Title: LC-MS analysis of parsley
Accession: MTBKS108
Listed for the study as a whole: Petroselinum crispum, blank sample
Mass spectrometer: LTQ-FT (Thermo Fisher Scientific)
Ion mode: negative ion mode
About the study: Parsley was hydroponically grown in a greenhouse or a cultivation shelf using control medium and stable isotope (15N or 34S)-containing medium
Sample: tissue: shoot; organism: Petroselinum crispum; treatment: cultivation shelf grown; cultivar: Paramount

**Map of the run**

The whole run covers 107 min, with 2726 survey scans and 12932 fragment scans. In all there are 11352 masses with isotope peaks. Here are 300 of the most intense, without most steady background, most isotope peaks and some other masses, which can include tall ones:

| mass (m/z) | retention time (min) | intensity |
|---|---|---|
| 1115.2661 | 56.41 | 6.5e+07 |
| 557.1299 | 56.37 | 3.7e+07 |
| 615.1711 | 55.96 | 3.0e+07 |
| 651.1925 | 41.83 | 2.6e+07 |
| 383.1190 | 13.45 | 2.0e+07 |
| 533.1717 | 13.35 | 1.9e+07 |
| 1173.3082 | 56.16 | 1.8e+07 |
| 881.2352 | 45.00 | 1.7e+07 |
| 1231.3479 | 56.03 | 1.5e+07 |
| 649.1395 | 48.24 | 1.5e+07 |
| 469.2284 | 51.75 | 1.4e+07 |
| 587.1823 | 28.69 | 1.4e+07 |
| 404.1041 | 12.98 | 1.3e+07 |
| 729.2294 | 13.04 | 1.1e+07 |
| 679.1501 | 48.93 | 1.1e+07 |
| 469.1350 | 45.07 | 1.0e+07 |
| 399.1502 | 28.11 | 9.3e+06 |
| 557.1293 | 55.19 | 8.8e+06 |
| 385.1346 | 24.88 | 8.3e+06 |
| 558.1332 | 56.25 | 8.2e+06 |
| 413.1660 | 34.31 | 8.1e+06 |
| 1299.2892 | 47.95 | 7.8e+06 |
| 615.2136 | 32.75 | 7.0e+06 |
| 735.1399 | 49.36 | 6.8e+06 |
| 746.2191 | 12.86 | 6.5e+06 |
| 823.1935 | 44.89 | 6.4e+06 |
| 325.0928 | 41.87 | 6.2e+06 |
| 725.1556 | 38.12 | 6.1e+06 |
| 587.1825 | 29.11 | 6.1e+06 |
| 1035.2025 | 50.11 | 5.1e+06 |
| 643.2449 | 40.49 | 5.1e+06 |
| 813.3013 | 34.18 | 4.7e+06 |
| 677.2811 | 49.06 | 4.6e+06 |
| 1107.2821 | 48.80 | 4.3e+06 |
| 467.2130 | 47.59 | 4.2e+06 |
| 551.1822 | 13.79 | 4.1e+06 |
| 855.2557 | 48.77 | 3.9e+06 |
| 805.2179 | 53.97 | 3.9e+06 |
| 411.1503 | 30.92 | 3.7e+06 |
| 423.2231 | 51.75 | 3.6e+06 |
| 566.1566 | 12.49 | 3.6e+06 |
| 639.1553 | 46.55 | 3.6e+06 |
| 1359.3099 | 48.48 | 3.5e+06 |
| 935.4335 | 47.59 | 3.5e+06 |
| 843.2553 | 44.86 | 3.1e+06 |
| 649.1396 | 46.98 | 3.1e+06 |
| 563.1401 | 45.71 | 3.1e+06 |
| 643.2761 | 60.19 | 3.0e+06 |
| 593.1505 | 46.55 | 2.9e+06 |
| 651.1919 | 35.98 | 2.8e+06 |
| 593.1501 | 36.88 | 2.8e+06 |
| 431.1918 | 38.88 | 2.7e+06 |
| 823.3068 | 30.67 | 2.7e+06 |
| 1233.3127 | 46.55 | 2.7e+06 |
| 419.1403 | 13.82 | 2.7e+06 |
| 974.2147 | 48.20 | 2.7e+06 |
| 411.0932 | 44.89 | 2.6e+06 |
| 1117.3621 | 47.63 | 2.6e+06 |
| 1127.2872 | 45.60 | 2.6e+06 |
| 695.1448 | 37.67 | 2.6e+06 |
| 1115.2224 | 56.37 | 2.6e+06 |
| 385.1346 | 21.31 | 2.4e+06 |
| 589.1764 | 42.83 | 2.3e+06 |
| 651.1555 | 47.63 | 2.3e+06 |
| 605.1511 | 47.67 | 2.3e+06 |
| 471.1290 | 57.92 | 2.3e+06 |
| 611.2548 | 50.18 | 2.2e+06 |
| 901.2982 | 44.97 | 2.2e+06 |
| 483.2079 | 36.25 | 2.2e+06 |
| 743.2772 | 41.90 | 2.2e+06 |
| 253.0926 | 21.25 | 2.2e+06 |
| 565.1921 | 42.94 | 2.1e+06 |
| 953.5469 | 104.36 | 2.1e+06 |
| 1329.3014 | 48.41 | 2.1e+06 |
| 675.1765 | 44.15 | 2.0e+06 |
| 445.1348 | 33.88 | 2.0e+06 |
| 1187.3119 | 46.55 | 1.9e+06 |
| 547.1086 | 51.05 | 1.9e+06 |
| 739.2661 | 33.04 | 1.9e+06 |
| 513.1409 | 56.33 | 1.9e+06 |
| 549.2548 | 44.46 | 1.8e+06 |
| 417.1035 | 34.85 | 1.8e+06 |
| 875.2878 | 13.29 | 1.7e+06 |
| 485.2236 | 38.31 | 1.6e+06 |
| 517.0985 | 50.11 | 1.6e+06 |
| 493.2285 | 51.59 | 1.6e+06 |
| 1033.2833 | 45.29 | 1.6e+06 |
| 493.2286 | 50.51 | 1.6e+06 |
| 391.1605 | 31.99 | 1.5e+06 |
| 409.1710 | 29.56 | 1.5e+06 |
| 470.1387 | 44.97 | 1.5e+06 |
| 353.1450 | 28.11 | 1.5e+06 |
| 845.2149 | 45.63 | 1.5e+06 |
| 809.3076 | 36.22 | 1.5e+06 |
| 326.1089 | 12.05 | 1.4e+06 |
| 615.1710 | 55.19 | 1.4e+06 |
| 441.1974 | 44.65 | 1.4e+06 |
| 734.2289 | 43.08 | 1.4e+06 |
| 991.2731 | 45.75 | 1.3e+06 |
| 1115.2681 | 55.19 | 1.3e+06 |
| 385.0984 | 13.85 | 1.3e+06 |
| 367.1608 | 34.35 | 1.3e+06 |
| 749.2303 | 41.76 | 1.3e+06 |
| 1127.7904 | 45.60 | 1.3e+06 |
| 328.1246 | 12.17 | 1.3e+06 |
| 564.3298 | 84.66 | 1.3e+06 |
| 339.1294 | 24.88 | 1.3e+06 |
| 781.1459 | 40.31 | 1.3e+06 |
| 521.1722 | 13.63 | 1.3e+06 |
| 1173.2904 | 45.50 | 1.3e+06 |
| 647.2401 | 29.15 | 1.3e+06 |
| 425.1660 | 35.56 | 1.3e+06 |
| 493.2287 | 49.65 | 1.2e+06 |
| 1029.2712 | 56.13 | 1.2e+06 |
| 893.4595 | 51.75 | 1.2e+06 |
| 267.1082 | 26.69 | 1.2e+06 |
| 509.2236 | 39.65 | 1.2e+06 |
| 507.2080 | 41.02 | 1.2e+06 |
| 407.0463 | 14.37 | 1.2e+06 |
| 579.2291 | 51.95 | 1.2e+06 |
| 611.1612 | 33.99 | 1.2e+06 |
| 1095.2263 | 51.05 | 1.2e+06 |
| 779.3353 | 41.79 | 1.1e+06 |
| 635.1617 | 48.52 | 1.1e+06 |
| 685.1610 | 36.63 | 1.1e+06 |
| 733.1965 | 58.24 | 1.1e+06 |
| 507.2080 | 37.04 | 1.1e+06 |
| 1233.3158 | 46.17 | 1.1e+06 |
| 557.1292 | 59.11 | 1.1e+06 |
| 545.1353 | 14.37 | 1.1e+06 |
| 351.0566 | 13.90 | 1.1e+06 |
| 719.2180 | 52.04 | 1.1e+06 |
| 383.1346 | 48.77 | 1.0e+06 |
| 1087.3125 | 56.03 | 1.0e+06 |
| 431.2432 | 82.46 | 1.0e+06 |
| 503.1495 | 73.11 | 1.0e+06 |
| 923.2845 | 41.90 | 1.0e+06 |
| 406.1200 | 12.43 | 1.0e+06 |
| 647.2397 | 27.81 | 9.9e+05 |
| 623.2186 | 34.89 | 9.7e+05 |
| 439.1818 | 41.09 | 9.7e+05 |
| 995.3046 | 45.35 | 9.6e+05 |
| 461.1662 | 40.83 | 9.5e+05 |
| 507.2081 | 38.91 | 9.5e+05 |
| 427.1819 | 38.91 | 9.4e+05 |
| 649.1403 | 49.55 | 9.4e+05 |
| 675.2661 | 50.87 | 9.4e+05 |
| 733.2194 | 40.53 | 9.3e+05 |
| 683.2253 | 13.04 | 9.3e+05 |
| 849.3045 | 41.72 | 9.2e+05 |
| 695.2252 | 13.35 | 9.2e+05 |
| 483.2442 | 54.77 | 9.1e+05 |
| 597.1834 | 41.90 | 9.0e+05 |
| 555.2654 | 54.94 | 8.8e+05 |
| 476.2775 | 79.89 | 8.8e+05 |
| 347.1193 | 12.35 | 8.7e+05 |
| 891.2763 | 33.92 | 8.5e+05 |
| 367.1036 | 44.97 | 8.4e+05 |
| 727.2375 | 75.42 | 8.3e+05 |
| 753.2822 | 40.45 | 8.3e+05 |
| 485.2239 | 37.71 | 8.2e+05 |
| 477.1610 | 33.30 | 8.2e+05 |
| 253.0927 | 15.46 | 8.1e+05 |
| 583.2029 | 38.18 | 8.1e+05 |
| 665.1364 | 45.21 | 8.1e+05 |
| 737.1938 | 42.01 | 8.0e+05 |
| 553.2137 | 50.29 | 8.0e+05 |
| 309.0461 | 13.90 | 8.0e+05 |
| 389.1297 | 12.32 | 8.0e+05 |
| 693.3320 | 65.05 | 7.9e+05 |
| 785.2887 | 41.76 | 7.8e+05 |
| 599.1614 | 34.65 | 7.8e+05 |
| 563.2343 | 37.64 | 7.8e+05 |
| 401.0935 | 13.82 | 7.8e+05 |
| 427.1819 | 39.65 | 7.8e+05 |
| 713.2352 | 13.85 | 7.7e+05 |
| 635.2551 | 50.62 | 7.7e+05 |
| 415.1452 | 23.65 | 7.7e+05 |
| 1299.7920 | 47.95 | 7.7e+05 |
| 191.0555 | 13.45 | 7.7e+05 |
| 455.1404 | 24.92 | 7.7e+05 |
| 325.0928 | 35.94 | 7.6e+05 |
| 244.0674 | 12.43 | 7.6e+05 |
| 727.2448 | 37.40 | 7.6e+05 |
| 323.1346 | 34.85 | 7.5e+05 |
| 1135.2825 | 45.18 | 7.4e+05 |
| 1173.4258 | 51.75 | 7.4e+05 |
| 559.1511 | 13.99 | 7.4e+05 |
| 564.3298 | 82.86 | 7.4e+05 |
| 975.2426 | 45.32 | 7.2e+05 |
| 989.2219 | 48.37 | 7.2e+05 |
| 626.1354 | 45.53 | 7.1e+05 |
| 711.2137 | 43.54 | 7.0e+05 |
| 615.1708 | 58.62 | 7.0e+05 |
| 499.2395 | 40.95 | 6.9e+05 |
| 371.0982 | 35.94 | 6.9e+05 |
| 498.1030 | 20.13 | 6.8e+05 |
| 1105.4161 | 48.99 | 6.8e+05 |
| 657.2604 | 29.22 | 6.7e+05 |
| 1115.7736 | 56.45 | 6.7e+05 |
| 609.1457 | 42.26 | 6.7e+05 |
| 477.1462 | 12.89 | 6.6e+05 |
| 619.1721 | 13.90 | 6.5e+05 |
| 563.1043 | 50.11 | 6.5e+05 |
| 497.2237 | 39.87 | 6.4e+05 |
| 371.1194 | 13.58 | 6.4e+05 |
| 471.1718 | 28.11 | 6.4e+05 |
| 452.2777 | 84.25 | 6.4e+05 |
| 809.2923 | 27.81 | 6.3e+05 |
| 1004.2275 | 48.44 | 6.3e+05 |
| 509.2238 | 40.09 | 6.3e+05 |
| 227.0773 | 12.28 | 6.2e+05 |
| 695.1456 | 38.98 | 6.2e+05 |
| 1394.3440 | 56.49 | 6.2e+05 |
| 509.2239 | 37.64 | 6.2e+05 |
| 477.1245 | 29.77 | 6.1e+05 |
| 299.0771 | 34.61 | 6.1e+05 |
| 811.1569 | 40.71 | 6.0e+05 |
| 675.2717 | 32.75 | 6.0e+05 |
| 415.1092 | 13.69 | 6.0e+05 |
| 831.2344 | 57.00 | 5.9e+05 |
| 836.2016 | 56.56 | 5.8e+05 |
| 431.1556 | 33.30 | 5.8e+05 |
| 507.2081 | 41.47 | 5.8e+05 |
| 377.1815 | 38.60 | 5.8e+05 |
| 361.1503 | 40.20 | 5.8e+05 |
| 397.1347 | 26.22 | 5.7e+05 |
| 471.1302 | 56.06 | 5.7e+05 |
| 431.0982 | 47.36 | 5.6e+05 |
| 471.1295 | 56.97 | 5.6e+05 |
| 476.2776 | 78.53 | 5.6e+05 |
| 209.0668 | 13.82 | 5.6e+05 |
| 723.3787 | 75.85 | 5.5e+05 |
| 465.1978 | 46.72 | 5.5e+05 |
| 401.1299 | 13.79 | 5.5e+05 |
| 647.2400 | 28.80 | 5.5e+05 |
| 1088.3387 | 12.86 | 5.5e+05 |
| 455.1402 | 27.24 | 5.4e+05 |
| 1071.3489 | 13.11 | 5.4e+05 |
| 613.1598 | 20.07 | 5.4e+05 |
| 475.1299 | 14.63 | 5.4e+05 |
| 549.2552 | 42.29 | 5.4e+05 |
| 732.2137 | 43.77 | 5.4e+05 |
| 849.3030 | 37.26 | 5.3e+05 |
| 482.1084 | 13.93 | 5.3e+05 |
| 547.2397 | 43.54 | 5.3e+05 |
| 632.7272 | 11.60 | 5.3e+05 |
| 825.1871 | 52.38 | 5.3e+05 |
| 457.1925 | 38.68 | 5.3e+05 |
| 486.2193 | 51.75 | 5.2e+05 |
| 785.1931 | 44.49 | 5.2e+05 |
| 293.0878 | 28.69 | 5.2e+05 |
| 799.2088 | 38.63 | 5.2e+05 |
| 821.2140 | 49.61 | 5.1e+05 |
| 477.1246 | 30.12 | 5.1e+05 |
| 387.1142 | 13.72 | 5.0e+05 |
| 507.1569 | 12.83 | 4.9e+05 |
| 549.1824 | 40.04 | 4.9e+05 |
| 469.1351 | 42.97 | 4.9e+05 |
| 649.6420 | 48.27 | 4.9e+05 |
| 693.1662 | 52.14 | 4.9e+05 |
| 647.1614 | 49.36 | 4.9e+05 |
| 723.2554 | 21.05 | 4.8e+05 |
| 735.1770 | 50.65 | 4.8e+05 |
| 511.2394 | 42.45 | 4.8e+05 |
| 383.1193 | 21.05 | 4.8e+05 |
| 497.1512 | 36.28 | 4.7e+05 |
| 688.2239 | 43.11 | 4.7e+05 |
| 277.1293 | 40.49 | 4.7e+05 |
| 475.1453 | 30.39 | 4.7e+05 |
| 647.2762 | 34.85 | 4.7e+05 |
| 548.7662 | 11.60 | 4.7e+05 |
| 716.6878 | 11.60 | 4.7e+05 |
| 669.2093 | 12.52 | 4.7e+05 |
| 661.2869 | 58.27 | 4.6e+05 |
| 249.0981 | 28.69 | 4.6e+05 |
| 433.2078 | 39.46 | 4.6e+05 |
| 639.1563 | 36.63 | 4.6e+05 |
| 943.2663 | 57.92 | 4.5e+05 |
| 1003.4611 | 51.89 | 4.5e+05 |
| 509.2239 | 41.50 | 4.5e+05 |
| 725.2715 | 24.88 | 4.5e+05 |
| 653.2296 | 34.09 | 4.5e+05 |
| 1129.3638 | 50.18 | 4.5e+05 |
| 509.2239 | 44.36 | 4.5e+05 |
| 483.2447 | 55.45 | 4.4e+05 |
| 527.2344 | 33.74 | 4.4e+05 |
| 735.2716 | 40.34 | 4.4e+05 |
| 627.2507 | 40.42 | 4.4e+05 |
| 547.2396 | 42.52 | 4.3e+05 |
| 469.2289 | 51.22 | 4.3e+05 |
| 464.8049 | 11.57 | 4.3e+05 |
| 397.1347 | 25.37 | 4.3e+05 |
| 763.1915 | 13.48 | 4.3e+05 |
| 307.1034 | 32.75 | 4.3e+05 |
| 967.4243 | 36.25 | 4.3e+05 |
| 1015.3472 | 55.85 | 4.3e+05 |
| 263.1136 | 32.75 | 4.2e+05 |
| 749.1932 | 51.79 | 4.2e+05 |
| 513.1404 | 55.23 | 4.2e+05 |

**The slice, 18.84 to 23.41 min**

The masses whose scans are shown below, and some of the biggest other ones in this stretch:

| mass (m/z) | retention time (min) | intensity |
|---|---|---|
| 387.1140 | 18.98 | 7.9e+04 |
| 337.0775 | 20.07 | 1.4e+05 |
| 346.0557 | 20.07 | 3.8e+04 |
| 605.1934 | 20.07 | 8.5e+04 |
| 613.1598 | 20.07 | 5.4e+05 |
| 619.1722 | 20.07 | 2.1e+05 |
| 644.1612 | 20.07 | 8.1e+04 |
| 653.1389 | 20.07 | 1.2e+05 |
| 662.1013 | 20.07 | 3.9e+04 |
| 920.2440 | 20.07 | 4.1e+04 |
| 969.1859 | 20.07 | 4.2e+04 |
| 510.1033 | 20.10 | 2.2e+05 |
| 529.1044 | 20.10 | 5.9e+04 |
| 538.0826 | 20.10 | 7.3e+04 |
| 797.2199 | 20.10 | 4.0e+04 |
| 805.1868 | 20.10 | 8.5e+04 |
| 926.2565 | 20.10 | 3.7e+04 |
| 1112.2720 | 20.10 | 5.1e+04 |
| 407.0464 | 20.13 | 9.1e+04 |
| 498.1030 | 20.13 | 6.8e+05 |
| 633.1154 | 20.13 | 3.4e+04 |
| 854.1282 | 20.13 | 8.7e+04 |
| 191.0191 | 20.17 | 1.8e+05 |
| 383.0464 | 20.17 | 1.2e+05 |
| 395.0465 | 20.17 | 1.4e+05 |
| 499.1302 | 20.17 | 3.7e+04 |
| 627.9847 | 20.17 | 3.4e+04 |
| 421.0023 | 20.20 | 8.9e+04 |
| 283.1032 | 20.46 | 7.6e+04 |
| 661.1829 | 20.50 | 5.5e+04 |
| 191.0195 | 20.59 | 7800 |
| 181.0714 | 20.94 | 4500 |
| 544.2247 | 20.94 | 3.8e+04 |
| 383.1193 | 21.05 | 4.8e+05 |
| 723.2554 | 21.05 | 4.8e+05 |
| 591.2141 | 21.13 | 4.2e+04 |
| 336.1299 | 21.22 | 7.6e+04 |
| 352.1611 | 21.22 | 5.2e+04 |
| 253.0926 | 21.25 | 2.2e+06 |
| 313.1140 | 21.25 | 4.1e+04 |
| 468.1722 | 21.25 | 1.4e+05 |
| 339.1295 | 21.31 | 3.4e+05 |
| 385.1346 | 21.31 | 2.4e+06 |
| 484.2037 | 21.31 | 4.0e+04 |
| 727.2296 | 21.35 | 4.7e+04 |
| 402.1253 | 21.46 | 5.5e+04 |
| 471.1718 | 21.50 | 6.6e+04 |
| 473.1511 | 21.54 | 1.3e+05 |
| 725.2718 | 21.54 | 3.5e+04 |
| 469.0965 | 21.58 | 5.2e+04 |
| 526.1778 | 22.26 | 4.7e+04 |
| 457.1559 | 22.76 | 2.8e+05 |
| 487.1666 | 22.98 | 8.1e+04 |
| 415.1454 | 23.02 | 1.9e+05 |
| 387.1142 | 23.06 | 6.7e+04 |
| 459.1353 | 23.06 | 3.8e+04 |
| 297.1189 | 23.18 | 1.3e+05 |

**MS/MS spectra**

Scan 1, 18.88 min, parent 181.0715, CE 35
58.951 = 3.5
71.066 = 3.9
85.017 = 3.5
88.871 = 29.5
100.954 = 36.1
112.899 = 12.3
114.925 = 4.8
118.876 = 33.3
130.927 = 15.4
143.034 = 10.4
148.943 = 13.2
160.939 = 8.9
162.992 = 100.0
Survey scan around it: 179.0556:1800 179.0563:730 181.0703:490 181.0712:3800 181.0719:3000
Ion formula C6H13O6-; adduct and structure open. This scan alone may not settle the call. Much of the strong signal is not assigned to this ion.

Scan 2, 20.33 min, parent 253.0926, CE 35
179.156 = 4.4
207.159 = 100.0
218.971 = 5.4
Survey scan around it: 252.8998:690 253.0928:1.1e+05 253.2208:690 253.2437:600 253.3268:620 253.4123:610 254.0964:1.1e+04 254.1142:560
Ion formula probably C9H17O8-. This scan alone may not settle the call. Much of the strong signal is not assigned to this ion.

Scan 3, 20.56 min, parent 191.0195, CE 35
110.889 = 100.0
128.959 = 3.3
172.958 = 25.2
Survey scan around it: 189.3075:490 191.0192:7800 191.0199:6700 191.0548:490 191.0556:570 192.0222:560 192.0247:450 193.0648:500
Ion formula probably C6H7O7-. This scan alone may not settle the call. Much of the strong signal is not assigned to this ion. The spectrum may be mixed.

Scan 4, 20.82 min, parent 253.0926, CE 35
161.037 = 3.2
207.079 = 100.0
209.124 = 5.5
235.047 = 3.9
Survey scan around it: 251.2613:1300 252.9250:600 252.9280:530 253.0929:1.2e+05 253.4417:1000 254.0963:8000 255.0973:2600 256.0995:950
Ion formula probably C9H17O8-. Much of the strong signal is not assigned to this ion.

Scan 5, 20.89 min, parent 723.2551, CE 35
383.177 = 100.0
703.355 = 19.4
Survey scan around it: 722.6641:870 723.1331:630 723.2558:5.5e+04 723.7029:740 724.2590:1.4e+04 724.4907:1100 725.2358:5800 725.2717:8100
Candidate ion formulas, none certain: C40H39N2O11- 0.20.

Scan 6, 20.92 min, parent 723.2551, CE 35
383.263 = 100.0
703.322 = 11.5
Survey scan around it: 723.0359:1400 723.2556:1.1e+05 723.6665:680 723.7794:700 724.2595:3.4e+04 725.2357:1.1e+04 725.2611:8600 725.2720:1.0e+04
Candidate ion formulas, none certain: C40H39N2O11- 0.16.

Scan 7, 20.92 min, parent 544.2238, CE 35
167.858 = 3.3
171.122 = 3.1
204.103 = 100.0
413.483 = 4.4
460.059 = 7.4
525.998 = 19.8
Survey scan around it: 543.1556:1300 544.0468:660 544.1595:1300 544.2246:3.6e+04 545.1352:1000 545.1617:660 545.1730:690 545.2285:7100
Candidate ion formulas, none certain: C29H33F3N3O2S- 0.29.

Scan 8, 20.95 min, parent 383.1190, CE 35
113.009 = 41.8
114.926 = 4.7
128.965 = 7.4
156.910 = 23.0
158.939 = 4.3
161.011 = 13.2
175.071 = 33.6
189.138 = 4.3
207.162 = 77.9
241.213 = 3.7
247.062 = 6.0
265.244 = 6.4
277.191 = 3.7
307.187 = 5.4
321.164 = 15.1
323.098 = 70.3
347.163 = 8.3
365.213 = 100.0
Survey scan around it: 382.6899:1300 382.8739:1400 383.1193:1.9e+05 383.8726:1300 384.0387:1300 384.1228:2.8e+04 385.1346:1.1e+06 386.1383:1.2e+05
Ion formula probably C14H23O12-. Much of the strong signal is not assigned to this ion.

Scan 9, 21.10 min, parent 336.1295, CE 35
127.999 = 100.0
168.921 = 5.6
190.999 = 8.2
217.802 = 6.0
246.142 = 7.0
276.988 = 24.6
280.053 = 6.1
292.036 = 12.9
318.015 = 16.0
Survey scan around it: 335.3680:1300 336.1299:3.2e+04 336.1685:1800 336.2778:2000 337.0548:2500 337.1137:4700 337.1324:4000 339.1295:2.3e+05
Candidate ion formulas, none certain: C13H22NO9- 0.32.

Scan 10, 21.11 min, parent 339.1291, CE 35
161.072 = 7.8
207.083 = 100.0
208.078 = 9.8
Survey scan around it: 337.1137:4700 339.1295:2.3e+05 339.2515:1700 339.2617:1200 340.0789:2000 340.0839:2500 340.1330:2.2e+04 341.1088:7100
Candidate ion formulas, none certain: C18H19N4OS- 0.08.

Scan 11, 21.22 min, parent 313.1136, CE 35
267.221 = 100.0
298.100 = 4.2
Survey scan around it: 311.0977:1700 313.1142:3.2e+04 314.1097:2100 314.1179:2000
Ion formula probably C11H21O10-. Another ion of the same compound would help confirm this. Much of the strong signal is not assigned to this ion.

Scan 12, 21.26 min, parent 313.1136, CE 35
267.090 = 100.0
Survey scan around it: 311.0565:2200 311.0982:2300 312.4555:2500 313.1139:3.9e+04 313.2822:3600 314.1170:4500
Ion formula probably C11H21O10-. Another ion of the same compound would help confirm this. Much of the strong signal is not assigned to this ion.

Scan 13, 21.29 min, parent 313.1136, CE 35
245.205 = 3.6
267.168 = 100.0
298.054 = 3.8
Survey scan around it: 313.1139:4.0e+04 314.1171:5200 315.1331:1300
Ion formula probably C11H21O10-. Another ion of the same compound would help confirm this. Much of the strong signal is not assigned to this ion.

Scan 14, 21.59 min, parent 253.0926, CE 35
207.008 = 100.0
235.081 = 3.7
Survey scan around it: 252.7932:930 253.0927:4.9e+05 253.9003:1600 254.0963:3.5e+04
Ion formula probably C9H17O8-. Much of the strong signal is not assigned to this ion.

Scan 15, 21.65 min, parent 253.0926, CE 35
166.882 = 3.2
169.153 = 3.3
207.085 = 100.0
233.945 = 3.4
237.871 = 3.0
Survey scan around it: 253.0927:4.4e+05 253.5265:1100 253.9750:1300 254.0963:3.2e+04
Ion formula probably C9H17O8-.

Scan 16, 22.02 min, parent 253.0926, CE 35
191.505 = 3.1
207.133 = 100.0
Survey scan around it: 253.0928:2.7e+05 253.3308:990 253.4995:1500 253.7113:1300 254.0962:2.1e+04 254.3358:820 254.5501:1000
Ion formula probably C9H17O8-. This scan alone may not settle the call. Much of the strong signal is not assigned to this ion.

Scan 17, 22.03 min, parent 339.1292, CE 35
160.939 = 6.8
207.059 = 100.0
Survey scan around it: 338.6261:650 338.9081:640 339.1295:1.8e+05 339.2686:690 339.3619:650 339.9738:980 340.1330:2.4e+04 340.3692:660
Candidate ion formulas, none certain: C17H24ClN2OS- 0.09.

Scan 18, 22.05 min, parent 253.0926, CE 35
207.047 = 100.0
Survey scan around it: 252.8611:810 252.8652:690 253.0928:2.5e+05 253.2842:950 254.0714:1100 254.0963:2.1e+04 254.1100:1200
Ion formula probably C9H17O8-. Much of the strong signal is not assigned to this ion.

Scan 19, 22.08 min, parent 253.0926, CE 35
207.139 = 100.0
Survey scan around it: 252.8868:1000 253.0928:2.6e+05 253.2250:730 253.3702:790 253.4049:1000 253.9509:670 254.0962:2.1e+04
Ion formula probably C9H17O8-. This scan alone may not settle the call. Much of the strong signal is not assigned to this ion.

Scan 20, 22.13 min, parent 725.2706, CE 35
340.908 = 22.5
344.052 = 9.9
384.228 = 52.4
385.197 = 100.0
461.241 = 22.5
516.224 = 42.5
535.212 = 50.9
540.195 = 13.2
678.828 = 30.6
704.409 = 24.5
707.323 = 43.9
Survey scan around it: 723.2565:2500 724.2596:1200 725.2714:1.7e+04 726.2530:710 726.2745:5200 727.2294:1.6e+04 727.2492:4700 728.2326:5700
Candidate ion formulas, none certain: C40H41N2O11- 0.16.

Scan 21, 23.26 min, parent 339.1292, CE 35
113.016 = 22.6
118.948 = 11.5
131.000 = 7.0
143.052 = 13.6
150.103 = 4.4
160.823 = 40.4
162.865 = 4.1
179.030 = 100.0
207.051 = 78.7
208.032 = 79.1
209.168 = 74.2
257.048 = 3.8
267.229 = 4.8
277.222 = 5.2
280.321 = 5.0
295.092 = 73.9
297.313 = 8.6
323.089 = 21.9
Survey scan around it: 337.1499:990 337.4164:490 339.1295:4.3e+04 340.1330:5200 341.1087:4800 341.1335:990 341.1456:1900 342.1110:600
Ion formula probably C13H23O10-. This scan alone may not settle the call. Much of the strong signal is not assigned to this ion.

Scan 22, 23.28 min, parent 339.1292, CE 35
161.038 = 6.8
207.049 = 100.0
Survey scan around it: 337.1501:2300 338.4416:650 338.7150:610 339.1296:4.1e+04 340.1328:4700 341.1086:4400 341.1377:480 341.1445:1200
Ion formula probably C13H23O10-. This scan alone may not settle the call. Much of the strong signal is not assigned to this ion.

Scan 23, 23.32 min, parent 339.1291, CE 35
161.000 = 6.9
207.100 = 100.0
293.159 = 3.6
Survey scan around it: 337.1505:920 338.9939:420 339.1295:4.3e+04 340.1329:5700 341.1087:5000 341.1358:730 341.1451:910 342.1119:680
Ion formula probably C13H23O10-. This scan alone may not settle the call. Much of the strong signal is not assigned to this ion.

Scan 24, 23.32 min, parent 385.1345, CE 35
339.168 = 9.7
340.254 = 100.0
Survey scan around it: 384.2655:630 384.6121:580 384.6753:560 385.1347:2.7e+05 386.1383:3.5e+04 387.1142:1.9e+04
Ion formula probably C14H25O12-. Another ion of the same compound would help confirm this. Much of the strong signal is not assigned to this ion.

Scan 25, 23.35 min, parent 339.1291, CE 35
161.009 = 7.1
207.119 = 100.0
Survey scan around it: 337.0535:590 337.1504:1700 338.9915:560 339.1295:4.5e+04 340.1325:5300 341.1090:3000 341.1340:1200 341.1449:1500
Ion formula probably C13H23O10-. This scan alone may not settle the call. Much of the strong signal is not assigned to this ion.

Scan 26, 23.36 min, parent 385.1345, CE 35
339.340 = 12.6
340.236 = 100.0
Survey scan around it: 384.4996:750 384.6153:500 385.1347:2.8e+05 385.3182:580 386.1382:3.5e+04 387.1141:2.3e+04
Ion formula probably C14H25O12-. Another ion of the same compound would help confirm this. Much of the strong signal is not assigned to this ion.

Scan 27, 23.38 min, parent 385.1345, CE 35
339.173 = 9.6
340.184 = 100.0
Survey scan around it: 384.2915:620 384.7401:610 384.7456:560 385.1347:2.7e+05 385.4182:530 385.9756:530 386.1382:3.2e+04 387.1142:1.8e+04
Ion formula probably C14H25O12-. Another ion of the same compound would help confirm this. Much of the strong signal is not assigned to this ion.

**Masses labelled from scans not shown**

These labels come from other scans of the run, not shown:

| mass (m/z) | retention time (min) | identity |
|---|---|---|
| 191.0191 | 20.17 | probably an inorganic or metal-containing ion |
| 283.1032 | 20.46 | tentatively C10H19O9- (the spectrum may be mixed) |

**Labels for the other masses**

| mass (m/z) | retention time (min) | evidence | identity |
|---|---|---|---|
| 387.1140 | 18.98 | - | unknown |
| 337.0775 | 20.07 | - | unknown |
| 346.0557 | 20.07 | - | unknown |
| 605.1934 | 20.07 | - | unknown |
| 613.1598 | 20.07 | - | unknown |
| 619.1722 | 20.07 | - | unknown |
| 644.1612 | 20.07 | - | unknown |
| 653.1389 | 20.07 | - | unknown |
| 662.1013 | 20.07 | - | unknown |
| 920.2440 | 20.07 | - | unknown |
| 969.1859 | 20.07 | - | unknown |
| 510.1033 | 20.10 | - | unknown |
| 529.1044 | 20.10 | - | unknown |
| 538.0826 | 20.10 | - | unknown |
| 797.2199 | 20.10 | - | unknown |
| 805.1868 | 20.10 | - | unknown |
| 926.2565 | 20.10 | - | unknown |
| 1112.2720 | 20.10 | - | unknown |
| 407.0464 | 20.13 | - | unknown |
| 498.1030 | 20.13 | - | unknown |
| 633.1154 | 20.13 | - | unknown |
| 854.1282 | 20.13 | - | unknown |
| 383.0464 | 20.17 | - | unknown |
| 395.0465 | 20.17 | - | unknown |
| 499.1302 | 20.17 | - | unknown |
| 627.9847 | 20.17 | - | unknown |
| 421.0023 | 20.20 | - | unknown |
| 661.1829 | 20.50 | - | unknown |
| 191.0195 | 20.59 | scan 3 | tentatively C6H7O7- (the spectrum may be mixed) |
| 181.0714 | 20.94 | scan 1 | probably C6H13O6- (the spectrum may be mixed) |
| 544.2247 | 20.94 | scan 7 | unknown |
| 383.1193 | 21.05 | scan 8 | tentatively C14H23O12- (the spectrum may be mixed) |
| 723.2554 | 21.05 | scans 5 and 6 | unknown |
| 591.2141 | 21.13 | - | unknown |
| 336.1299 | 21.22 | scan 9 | unknown |
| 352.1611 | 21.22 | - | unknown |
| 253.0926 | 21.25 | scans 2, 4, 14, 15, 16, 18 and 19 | tentatively C9H17O8- (the spectrum may be mixed) |
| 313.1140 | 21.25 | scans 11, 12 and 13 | tentatively C11H21O10- (the spectrum may be mixed) |
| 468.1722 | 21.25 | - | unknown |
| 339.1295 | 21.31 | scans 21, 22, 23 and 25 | tentatively C13H23O10- (the spectrum may be mixed) |
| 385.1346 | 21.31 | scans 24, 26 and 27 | tentatively C14H25O12- (the spectrum may be mixed) |
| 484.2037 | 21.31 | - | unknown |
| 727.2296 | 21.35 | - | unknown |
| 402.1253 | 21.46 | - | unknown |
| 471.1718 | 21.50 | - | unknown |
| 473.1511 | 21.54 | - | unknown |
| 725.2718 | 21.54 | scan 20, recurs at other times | unknown (perhaps background, or a peak's tail) |
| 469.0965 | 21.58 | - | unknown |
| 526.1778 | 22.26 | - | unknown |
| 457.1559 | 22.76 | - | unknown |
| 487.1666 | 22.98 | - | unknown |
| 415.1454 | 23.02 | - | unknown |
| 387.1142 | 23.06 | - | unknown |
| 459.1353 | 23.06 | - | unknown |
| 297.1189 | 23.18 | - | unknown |